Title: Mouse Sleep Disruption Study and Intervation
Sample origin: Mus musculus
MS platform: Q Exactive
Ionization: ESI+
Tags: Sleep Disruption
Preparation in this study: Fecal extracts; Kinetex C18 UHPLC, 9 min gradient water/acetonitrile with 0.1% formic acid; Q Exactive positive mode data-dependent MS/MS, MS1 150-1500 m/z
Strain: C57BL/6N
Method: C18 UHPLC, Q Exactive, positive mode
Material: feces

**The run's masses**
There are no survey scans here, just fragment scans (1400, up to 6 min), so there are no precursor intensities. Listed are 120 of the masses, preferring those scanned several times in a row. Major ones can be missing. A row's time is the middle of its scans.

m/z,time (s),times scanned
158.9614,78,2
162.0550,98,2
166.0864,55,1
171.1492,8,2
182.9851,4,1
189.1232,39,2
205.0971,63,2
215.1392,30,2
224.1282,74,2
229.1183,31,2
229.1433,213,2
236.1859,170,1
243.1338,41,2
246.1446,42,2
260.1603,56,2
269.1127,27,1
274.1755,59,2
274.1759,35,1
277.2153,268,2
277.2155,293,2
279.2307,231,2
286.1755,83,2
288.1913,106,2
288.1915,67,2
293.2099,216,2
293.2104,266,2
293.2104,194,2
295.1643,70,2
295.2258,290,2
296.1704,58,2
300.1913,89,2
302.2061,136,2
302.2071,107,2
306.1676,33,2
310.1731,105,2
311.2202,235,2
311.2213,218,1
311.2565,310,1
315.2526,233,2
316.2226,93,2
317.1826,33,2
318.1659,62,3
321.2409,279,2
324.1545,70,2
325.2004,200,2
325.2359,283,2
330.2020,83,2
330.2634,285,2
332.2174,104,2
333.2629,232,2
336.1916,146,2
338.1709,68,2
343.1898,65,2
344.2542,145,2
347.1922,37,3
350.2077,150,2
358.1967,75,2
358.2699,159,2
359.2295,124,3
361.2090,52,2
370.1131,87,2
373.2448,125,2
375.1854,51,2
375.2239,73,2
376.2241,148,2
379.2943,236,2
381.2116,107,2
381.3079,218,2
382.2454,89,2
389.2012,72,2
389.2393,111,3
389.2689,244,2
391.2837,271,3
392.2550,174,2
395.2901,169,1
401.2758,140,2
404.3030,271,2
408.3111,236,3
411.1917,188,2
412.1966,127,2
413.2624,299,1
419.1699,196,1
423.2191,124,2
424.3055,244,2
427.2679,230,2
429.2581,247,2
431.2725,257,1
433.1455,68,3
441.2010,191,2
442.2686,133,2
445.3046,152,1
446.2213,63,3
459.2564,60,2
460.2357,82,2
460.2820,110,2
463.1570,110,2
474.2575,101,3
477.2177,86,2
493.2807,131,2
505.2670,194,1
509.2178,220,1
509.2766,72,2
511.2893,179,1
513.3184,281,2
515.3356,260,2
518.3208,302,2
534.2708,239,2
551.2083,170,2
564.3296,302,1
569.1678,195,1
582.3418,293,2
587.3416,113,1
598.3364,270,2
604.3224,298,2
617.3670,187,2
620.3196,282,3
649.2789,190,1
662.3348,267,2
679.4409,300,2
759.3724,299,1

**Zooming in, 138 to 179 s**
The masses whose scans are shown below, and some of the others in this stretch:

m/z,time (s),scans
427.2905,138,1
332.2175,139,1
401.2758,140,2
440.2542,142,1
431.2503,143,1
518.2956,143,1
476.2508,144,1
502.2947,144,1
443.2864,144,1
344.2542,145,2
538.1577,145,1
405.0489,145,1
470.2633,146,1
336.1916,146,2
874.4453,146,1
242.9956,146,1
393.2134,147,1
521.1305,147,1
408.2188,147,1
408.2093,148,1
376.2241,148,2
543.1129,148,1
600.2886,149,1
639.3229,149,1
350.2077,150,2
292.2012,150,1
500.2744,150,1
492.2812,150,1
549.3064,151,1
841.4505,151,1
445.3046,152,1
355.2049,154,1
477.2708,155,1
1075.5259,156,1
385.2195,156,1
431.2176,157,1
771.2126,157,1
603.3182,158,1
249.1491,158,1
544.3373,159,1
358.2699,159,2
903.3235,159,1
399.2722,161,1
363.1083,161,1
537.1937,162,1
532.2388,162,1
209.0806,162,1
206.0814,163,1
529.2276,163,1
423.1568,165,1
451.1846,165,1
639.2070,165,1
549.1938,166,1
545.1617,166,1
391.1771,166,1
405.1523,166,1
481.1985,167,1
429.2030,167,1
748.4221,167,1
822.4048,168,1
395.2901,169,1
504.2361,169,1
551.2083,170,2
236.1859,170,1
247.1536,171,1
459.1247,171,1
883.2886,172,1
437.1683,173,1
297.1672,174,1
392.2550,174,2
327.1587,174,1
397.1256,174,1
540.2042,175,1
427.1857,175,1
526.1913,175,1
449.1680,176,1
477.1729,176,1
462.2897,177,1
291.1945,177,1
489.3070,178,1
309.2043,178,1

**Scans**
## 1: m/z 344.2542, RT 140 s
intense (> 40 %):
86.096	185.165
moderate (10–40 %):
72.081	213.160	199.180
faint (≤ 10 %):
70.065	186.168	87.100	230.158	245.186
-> C17H34N3O4+; most likely C17H33N3O4 as [M+H]+. No structure assigned. Confidence 0.99. Likely class: Polypeptides.
Peak assignments: 245.186: C12H25N2O3+; 213.160: C11H21N2O2+; 199.180: C11H23N2O+; 185.165: C10H21N2O+; 86.096: C5H12N+; 72.081: C4H10N+; 70.065: C4H8N+
Candidates for C17H33N3O4 [M+H]+, with the chance of each: Val-Ile-Ile, CCC(C)C(NC(=O)C(NC(=O)C(N)C(C)C)C(C)CC)C(=O)O (0.06); Val-Ile-Leu, CCC(C)C(NC(=O)C(N)C(C)C)C(=O)NC(CC(C)C)C(=O)O (0.04); Val-Leu-Ile, CCC(C)C(NC(=O)C(CC(C)C)NC(=O)C(N)C(C)C)C(=O)O (0.03); not listed (0.87)

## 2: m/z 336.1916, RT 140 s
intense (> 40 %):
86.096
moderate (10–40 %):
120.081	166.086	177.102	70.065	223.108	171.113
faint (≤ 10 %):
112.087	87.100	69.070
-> [M+H]+ of C17H25N3O4; a weak lead is Ile-Gly-Phe, CCC(C)C(N)C(=O)NCC(=O)NC(Cc1ccccc1)C(=O)O or something close to it. Confidence 0.61.
Peak assignments: 223.108: C11H15N2O3+; 177.102: C10H13N2O+; 171.113: C8H15N2O2+; 166.086: C9H12NO2+; 120.081: C8H10N+; 112.087: C5H10N3+; 86.096: C5H12N+; 70.065: C4H8N+; 69.070: C5H9+

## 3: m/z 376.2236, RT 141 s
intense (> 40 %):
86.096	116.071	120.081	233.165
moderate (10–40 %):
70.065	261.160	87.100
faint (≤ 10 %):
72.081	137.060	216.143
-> [M+H]+ of C20H29N3O4; a weak lead is Leu-Phe-Pro, CC(C)CC(N)C(=O)NC(Cc1ccccc1)C(=O)N1CCCC1C(=O)O or something close to it. Confidence 0.52.
Peak assignments: 261.160: C15H21N2O2+; 233.165: C14H21N2O+; 137.060: C8H9O2+; 120.081: C8H10N+; 116.071: C5H10NO2+; 86.096: C5H12N+; 72.081: C4H10N+; 70.065: C4H8N+
Candidates for C20H29N3O4 [M+H]+, with the chance of each: Leu-Phe-Pro, CC(C)CC(N)C(=O)NC(Cc1ccccc1)C(=O)N1CCCC1C(=O)O (0.25); Ile-Phe-Pro, CCC(C)C(N)C(=O)NC(Cc1ccccc1)C(=O)N1CCCC1C(=O)O (0.09); Phe-Leu-Pro, CC(C)CC(NC(=O)C(N)Cc1ccccc1)C(=O)N1CCCC1C(=O)O (0.04); Phe-Ile-Pro, CCC(C)C(NC(=O)C(N)Cc1ccccc1)C(=O)N1CCCC1C(=O)O (0.04); not listed (0.58)

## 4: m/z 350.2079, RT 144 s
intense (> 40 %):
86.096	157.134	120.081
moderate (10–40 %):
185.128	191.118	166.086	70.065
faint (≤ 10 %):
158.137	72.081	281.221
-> C18H28N3O4+; most likely C18H27N3O4 as [M+H]+. No structure assigned. Confidence 0.99.
Peak assignments: 191.118: C11H15N2O+; 185.128: C9H17N2O2+; 166.086: C9H12NO2+; 157.134: C8H17N2O+; 120.081: C8H10N+; 86.096: C5H12N+; 72.081: C4H10N+; 70.065: C4H8N+
Candidates for C18H27N3O4 [M+H]+, with the chance of each: Ala-Ile-Phe, CCC(C)C(NC(=O)C(C)N)C(=O)NC(Cc1ccccc1)C(=O)O (0.08); Leu-Ala-Phe, CC(C)CC(N)C(=O)NC(C)C(=O)NC(Cc1ccccc1)C(=O)O (0.05); not listed (0.87)

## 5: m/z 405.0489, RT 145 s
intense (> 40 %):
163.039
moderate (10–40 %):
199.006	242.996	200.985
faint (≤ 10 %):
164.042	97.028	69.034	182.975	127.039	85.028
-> Losses from the precursor: C6H10O5 to 242.996. Candidate ion formulas, none certain: C16H13N4O7S+ 0.16. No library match.

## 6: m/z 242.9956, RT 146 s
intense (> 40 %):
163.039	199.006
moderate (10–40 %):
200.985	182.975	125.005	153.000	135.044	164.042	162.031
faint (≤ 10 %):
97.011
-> C9H7O6S+; most likely C9H6O6S as [M+H]+. No structure assigned. Confidence 0.71.
Peak assignments: 200.985: C7H5O5S+; 199.006: C8H7O4S+; 163.039: C9H7O3+; 162.031: C9H6O3+•; 153.000: C7H5O2S+; 135.044: C8H7O2+; 125.005: C6H5OS+; 97.011: C5H5S+

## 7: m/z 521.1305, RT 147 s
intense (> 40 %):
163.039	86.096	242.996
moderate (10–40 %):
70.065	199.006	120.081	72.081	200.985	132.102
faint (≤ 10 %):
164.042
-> By mass alone: 120.081 C8H10N+, 86.096 C5H12N+, 72.081 C4H10N+, 70.065 C4H8N+. Possible markers: 120.081 (phenylalanine immonium), 86.096 (leucine or isoleucine immonium), 70.065 (proline immonium). No formula scored well. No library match.

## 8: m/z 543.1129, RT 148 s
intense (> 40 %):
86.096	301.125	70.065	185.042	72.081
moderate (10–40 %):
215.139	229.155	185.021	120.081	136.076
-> By mass alone: 120.081 C8H10N+, 86.096 C5H12N+, 72.081 C4H10N+, 70.065 C4H8N+. Possible markers: 120.081 (phenylalanine immonium), 86.096 (leucine or isoleucine immonium), 70.065 (proline immonium). No formula scored well. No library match.

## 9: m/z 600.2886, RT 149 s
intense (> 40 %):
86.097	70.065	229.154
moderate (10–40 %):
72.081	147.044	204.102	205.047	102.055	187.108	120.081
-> By mass alone: 120.081 C8H10N+, 102.055 C4H8NO2+, 86.097 C5H12N+, 72.081 C4H10N+, 70.065 C4H8N+. Possible markers: 86.097 (leucine or isoleucine immonium), 70.065 (proline immonium). No formula scored well. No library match.

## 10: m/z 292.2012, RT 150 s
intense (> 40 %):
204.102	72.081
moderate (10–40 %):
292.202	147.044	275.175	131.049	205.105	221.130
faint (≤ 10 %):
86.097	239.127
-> Level 3: related to the [M+H]+ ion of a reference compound, NCCCCNCCCNC(=O)C=Cc1ccccc1, with +O (+15.9949 Da). That gives C16H25N3O2 ([M+H]+). Reads as an extra oxygen (hydroxylated or oxidized form). The formula is firmer than the structure.
Peak assignments: 292.202: precursor; 275.175: C16H23N2O2+; 221.130: C12H17N2O2+; 204.102: C12H14NO2+; 147.044: C9H7O2+; 131.049: C9H7O+; 72.081: C4H10N+

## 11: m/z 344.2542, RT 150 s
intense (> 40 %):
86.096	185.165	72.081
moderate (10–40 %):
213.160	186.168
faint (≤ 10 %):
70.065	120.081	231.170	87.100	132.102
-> C17H34N3O4+; most likely C17H33N3O4 as [M+H]+. No structure assigned. Confidence 0.99. Likely class: Polypeptides.
Peak assignments: 231.170: C11H23N2O3+; 213.160: C11H21N2O2+; 185.165: C10H21N2O+; 132.102: C6H14NO2+; 120.081: C8H10N+; 86.096: C5H12N+; 72.081: C4H10N+; 70.065: C4H8N+
Candidates for C17H33N3O4 [M+H]+, with the chance of each: Val-Ile-Ile, CCC(C)C(NC(=O)C(NC(=O)C(N)C(C)C)C(C)CC)C(=O)O (0.06); Val-Ile-Leu, CCC(C)C(NC(=O)C(N)C(C)C)C(=O)NC(CC(C)C)C(=O)O (0.04); Val-Leu-Ile, CCC(C)C(NC(=O)C(CC(C)C)NC(=O)C(N)C(C)C)C(=O)O (0.03); not listed (0.87)

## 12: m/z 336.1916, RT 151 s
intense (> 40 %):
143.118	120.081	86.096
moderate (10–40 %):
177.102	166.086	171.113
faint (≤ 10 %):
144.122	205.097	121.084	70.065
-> [M+H]+ of C17H25N3O4; a weak lead is Gly-Leu-Phe, CC(C)CC(NC(=O)CN)C(=O)NC(Cc1ccccc1)C(=O)O or something close to it. Confidence 0.52. Likely class: Carboxylic acids and derivatives.
Peak assignments: 205.097: C11H13N2O2+; 177.102: C10H13N2O+; 171.113: C8H15N2O2+; 166.086: C9H12NO2+; 143.118: C7H15N2O+; 120.081: C8H10N+; 86.096: C5H12N+; 70.065: C4H8N+
Candidates for C17H25N3O4 [M+H]+, with the chance of each: Gly-Leu-Phe, CC(C)CC(NC(=O)CN)C(=O)NC(Cc1ccccc1)C(=O)O (0.29); Gly-Phe-Leu, CC(C)CC(NC(=O)C(Cc1ccccc1)NC(=O)CN)C(=O)O (0.05); Gly-Phe-Ile, CCC(C)C(NC(=O)C(Cc1ccccc1)NC(=O)CN)C(=O)O (0.05); Gly-Ile-Phe, CCC(C)C(NC(=O)CN)C(=O)NC(Cc1ccccc1)C(=O)O (0.05); not listed (0.56)

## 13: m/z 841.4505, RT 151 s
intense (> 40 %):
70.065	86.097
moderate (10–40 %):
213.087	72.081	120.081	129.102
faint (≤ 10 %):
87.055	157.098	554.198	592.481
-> By mass alone: 120.081 C8H10N+, 87.055 C3H7N2O+, 86.097 C5H12N+, 72.081 C4H10N+, 70.065 C4H8N+. Possible markers: 120.081 (phenylalanine immonium), 86.097 (leucine or isoleucine immonium), 70.065 (proline immonium). No formula scored well. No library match.

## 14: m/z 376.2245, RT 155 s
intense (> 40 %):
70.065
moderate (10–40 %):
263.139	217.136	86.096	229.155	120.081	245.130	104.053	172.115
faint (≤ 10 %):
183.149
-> C20H30N3O4+; most likely C20H29N3O4 as [M+H]+. No structure assigned. Confidence 0.75.
Peak assignments: 263.139: C14H19N2O3+; 245.130: C14H17N2O2+; 229.155: C11H21N2O3+; 183.149: C10H19N2O+; 120.081: C8H10N+; 86.096: C5H12N+; 70.065: C4H8N+

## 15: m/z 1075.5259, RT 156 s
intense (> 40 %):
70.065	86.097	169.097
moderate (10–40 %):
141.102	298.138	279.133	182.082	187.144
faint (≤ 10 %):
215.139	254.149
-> C49H75N10O17+; most likely C49H74N10O17 as [M+H]+. No structure assigned. Confidence 0.71.
Peak assignments: 215.139: C10H19N2O3+; 187.144: C9H19N2O2+; 182.082: C9H12NO3+; 169.097: C8H13N2O2+; 141.102: C7H13N2O+; 86.097: C5H12N+; 70.065: C4H8N+

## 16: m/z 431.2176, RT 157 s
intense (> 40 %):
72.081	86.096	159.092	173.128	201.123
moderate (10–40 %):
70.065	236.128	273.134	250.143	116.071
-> C23H31N2O6+; most likely C23H30N2O6 as [M+H]+. No structure assigned. Confidence 0.92. Likely class: Phenols. This scan alone may not settle the call.
Peak assignments: 273.134: C13H21O6+; 250.143: C14H20NO3+; 236.128: C13H18NO3+; 201.123: C9H17N2O3+; 173.128: C8H17N2O2+; 159.092: C10H11N2+; 116.071: C5H10NO2+; 86.096: C5H12N+; 72.081: C4H10N+; 70.065: C4H8N+
Candidates for C23H30N2O6 [M+H]+, with the chance of each: COc1cc(CCC(=O)NCCCCNC(=O)CCc2ccc(O)c(O)c2)ccc1O (in silico) (0.18); not listed (0.82)

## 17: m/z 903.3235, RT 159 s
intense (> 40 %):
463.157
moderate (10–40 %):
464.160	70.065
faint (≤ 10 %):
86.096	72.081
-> By mass alone: 86.096 C5H12N+, 70.065 C4H8N+. No formula scored well. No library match.

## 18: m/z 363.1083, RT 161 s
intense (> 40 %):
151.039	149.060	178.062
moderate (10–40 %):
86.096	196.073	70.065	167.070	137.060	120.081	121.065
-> By mass alone: 120.081 C8H10N+, 86.096 C5H12N+, 70.065 C4H8N+. Possible markers: 86.096 (leucine or isoleucine immonium), 70.065 (proline immonium). Candidate ion formulas, none certain: C19H15N4O4+ 0.20. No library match.

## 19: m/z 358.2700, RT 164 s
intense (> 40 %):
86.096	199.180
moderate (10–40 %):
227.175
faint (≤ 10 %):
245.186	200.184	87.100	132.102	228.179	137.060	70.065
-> C18H36N3O4+; most likely C18H35N3O4 as [M+H]+. No structure assigned. Confidence 0.99.
Peak assignments: 245.186: C12H25N2O3+; 227.175: C12H23N2O2+; 199.180: C11H23N2O+; 86.096: C5H12N+
Candidates for C18H35N3O4 [M+H]+, with the chance of each: Leu-leu-leu, CC(C)CC(N)C(=O)NC(CC(C)C)C(=O)NC(CC(C)C)C(=O)O (0.15); Ile-Ile-Ile, CCC(C)C(N)C(=O)NC(C(=O)NC(C(=O)O)C(C)CC)C(C)CC (0.04); not listed (0.81)

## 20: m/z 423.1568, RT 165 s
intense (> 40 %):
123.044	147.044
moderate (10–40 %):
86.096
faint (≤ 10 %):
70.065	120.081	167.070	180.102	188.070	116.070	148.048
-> By mass alone: 120.081 C8H10N+, 86.096 C5H12N+, 70.065 C4H8N+. Candidate ion formulas, none certain: C20H27N2O6S+ 0.16. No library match.

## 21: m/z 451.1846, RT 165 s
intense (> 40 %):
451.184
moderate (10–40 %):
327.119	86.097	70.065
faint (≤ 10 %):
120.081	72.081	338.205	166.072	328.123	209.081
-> C23H28N2NaO6+; most likely C23H28N2O6 as [M+Na]+. No structure assigned. Another ion of the same compound would help confirm this. Confidence 0.82.
Peak assignments: 451.184: precursor; 327.119: C17H20NaO5+; 209.081: C11H13O4+; 166.072: C8H10N2O2+•; 120.081: C8H10N+; 86.097: C5H12N+; 72.081: C4H10N+; 70.065: C4H8N+

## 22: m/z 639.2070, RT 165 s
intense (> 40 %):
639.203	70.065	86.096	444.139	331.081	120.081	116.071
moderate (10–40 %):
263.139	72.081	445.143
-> By mass alone: 120.081 C8H10N+, 116.071 C5H10NO2+, 86.096 C5H12N+, 72.081 C4H10N+, 70.065 C4H8N+. Possible markers: 120.081 (phenylalanine immonium), 86.096 (leucine or isoleucine immonium), 70.065 (proline immonium). No formula scored well. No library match.

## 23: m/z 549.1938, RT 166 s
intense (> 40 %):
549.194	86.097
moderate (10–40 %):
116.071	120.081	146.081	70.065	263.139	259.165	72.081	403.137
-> Losses from the precursor: C6H10O4 to 403.137. By mass alone: 146.081 C6H12NO3+, 120.081 C8H10N+, 116.071 C5H10NO2+, 86.097 C5H12N+, 72.081 C4H10N+, 70.065 C4H8N+. Possible markers: 120.081 (phenylalanine immonium), 86.097 (leucine or isoleucine immonium), 70.065 (proline immonium). No formula scored well. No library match.

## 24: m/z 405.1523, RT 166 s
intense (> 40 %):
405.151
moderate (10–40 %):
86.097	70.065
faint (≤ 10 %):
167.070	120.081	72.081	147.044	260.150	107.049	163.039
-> By mass alone: 120.081 C8H10N+, 86.097 C5H12N+, 72.081 C4H10N+, 70.065 C4H8N+. Possible markers: 120.081 (phenylalanine immonium), 86.097 (leucine or isoleucine immonium), 70.065 (proline immonium). No formula scored well. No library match.

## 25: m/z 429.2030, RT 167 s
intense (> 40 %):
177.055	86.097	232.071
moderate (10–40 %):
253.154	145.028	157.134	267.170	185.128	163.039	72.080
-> Appears at about the same time as scan 21, and together they fit one molecule, C23H28N2O6, as [M+Na]+ there and [M+H]+ here. The ion is then C23H29N2O6+.
Peak assignments: 267.170: C14H23N2O3+; 253.154: C13H21N2O3+; 185.128: C9H17N2O2+; 177.055: C10H9O3+; 163.039: C9H7O3+; 157.134: C8H17N2O+; 145.028: C9H5O2+; 86.097: C5H12N+; 72.080: C4H10N+
Candidates for C23H28N2O6 [M+H]+, with the chance of each: COc1cc(C=CC(=O)NCCCCNC(=O)CCc2ccc(O)c(O)c2)ccc1O (in silico) (0.20); not listed (0.80)

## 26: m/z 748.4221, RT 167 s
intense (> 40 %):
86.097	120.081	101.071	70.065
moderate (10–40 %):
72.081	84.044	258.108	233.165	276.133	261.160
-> By mass alone: 120.081 C8H10N+, 101.071 C4H9N2O+, 86.097 C5H12N+, 84.044 C4H6NO+, 72.081 C4H10N+, 70.065 C4H8N+. Possible markers: 120.081 (phenylalanine immonium), 86.097 (leucine or isoleucine immonium), 84.044 (glutamate or glutamine fragment). No formula scored well. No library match.

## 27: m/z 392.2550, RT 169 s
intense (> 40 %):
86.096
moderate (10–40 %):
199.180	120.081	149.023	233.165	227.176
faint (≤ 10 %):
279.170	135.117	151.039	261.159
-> [M+H]+ of C21H33N3O4; a weak lead is Leu-Leu-Phe, CC(C)CC(N)C(=O)NC(CC(C)C)C(=O)NC(Cc1ccccc1)C(=O)O or something close to it. Confidence 0.52. Likely class: Polypeptides.
Peak assignments: 279.170: C15H23N2O3+; 261.159: C15H21N2O2+; 233.165: C14H21N2O+; 227.176: C12H23N2O2+; 199.180: C11H23N2O+; 151.039: C8H7O3+; 149.023: C8H5O3+; 135.117: C10H15+; 120.081: C8H10N+; 86.096: C5H12N+
Candidates for C21H33N3O4 [M+H]+, with the chance of each: Leu-Leu-Phe, CC(C)CC(N)C(=O)NC(CC(C)C)C(=O)NC(Cc1ccccc1)C(=O)O (0.21); Ile-Leu-Phe, CCC(C)C(N)C(=O)NC(CC(C)C)C(=O)NC(Cc1ccccc1)C(=O)O (0.05); Leu-Ile-Phe, CCC(C)C(NC(=O)C(N)CC(C)C)C(=O)NC(Cc1ccccc1)C(=O)O (0.05); Ile-Ile-Phe, CCC(C)C(N)C(=O)NC(C(=O)NC(Cc1ccccc1)C(=O)O)C(C)CC (0.04); not listed (0.65)

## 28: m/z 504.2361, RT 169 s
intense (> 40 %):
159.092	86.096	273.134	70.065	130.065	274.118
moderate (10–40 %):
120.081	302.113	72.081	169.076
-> Ion formula probably C26H30N7O4+. Confidence 0.64.
Peak assignments: 274.118: C14H16N3O3+; 273.134: C14H17N4O2+; 169.076: C11H9N2+; 159.092: C10H11N2+; 130.065: C9H8N+; 120.081: C8H10N+; 86.096: C5H12N+; 72.081: C4H10N+; 70.065: C4H8N+
Candidates for C26H29N7O4 [M+H]+, with the chance of each: NC(=O)CC(NC(=O)C(N)Cc1c[nH]c2ccccc12)C(=O)NC(Cc1c[nH]c2ccccc12)C(N)=O (0.20); NC(=O)CC(N)C(=O)NC(Cc1c[nH]c2ccccc12)C(=O)NC(Cc1c[nH]c2ccccc12)C(N)=O (in silico) (0.09); not listed (0.71)

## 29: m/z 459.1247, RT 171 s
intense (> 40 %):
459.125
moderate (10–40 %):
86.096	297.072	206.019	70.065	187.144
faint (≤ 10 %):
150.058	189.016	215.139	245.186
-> Losses from the precursor: C6H10O5 to 297.072. By mass alone: 86.096 C5H12N+, 70.065 C4H8N+. Possible markers: 86.096 (leucine or isoleucine immonium), 70.065 (proline immonium). No formula scored well. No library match.

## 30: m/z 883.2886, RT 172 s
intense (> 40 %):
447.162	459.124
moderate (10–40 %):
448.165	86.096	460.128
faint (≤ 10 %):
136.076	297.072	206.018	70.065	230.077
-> By mass alone: 86.096 C5H12N+, 70.065 C4H8N+. Possible markers: 86.096 (leucine or isoleucine immonium). No formula scored well. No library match.

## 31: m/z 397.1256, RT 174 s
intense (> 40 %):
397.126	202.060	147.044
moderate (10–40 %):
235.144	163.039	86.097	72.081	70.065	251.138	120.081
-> By mass alone: 120.081 C8H10N+, 86.097 C5H12N+, 72.081 C4H10N+, 70.065 C4H8N+. Possible markers: 86.097 (leucine or isoleucine immonium), 70.065 (proline immonium). No formula scored well. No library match.

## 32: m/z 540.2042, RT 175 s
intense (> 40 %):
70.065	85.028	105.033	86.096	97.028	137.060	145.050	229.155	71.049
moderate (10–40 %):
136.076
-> Ion formula probably C25H34NO12+. This scan alone may not settle the call. Confidence 0.77.
Peak assignments: 145.050: C6H9O4+; 137.060: C8H9O2+; 105.033: C7H5O+; 97.028: C5H5O2+; 85.028: C4H5O2+; 71.049: C4H7O+

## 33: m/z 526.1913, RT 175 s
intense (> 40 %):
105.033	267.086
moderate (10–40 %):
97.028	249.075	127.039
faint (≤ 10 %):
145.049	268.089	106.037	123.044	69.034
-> [M+NH4]+ of C24H28O12; a weak lead is O=C(OCC1OC(Oc2ccc(O)cc2)C(OC2OCC(O)(CO)C2O)C(O)C1O)c1ccccc1 or something close to it. Confidence 0.52.
Peak assignments: 267.086: C13H15O6+; 249.075: C13H13O5+; 145.049: C6H9O4+; 127.039: C6H7O3+; 123.044: C7H7O2+; 105.033: C7H5O+; 97.028: C5H5O2+; 69.034: C4H5O+

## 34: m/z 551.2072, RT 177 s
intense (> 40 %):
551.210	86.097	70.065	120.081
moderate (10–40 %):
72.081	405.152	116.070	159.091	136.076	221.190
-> Losses from the precursor: C6H10O4 to 405.152. By mass alone: 159.091 C10H11N2+, 120.081 C8H10N+, 116.070 C5H10NO2+, 86.097 C5H12N+, 72.081 C4H10N+, 70.065 C4H8N+. Possible markers: 120.081 (phenylalanine immonium), 86.097 (leucine or isoleucine immonium), 70.065 (proline immonium). Candidate ion formulas, none certain: C22H35N2O14+ 0.31. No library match.

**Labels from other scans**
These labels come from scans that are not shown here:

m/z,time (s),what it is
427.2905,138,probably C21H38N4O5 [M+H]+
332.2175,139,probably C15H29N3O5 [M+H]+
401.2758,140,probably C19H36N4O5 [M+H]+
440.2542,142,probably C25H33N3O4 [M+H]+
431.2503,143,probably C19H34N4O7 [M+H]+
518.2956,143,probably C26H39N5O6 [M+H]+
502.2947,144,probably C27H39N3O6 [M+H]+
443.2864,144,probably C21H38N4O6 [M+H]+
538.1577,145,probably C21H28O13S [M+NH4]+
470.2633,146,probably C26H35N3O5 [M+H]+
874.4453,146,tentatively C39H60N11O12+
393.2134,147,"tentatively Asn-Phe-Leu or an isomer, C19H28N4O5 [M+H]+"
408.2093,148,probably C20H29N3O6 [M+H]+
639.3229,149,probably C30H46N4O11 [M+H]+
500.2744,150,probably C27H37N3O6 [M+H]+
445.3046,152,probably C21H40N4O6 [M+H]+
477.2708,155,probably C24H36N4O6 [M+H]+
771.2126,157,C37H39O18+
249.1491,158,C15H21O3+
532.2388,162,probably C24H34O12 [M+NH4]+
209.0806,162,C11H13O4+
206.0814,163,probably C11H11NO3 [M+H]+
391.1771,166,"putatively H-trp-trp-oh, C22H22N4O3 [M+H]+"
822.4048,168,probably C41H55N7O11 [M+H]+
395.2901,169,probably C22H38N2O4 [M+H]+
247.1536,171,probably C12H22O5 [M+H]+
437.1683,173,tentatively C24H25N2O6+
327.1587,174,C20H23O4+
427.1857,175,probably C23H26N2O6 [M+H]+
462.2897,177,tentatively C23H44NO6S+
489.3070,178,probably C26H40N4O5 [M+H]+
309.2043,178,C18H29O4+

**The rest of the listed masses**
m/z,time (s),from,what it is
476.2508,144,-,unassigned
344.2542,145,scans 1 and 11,probably C17H33N3O4 [M+H]+
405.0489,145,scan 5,unassigned
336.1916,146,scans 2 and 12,"tentatively Ile-Gly-Phe or an isomer, C17H25N3O4 [M+H]+"
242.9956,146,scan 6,probably C9H6O6S [M+H]+
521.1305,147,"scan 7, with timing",probably [M+H]+ of the molecule that gives 538.1577 (C21H28O13S)
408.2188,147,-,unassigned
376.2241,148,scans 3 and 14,"tentatively Leu-Phe-Pro or an isomer, C20H29N3O4 [M+H]+"
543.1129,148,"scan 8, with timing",probably [M+Na]+ of the molecule that gives 538.1577 (C21H28O13S)
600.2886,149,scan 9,unassigned
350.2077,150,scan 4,probably C18H27N3O4 [M+H]+
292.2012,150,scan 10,probably C16H25N3O2 [M+H]+
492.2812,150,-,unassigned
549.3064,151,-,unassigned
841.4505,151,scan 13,unassigned
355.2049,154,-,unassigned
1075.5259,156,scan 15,probably C49H74N10O17 [M+H]+
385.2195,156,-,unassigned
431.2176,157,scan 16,probably C23H30N2O6 [M+H]+
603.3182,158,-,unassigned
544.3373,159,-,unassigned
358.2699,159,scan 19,probably C18H35N3O4 [M+H]+
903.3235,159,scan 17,unassigned
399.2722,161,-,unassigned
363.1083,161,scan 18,unassigned
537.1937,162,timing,probably [M+Na]+ of the molecule that gives 532.2388 (C24H34O12)
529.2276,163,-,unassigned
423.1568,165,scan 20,unassigned
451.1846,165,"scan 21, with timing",probably [M+Na]+ of the molecule that gives 429.2030 (C23H28N2O6)
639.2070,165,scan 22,unassigned
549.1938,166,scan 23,unassigned
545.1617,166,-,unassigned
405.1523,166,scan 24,unassigned
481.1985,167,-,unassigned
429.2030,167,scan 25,probably C23H28N2O6 [M+H]+
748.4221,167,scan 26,unassigned
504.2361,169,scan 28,tentatively C26H30N7O4+
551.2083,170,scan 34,unassigned
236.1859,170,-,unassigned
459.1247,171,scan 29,unassigned
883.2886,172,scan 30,unassigned
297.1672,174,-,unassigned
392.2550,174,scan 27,"tentatively Leu-Leu-Phe or an isomer, C21H33N3O4 [M+H]+"
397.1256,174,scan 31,unassigned
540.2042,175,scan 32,tentatively C25H34NO12+
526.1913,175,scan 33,"tentatively O=C(OCC1OC(Oc2ccc(O)cc2)C(OC2OCC(O)(CO)C2O)C(O)C1O)c1ccccc1 or an isomer, C24H28O12 [M+NH4]+"
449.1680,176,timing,probably [M+Na]+ of the molecule that gives 427.1857 (C23H26N2O6)
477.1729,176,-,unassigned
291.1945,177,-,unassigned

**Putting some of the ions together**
- At 145 s, 3 masses probably come from one molecule, C21H28O13S: 538.1577 [M+NH4]+, 521.1305 [M+H]+ and 543.1129 [M+Na]+.
- At 162 s, 2 masses probably come from one molecule, C24H34O12: 532.2388 [M+NH4]+ and 537.1937 [M+Na]+.
- At 167 s, 2 masses probably come from one molecule, C23H28N2O6: 429.2030 [M+H]+ and 451.1846 [M+Na]+.
- At 175 s, 2 masses probably come from one molecule, C23H26N2O6: 427.1857 [M+H]+ and 449.1680 [M+Na]+.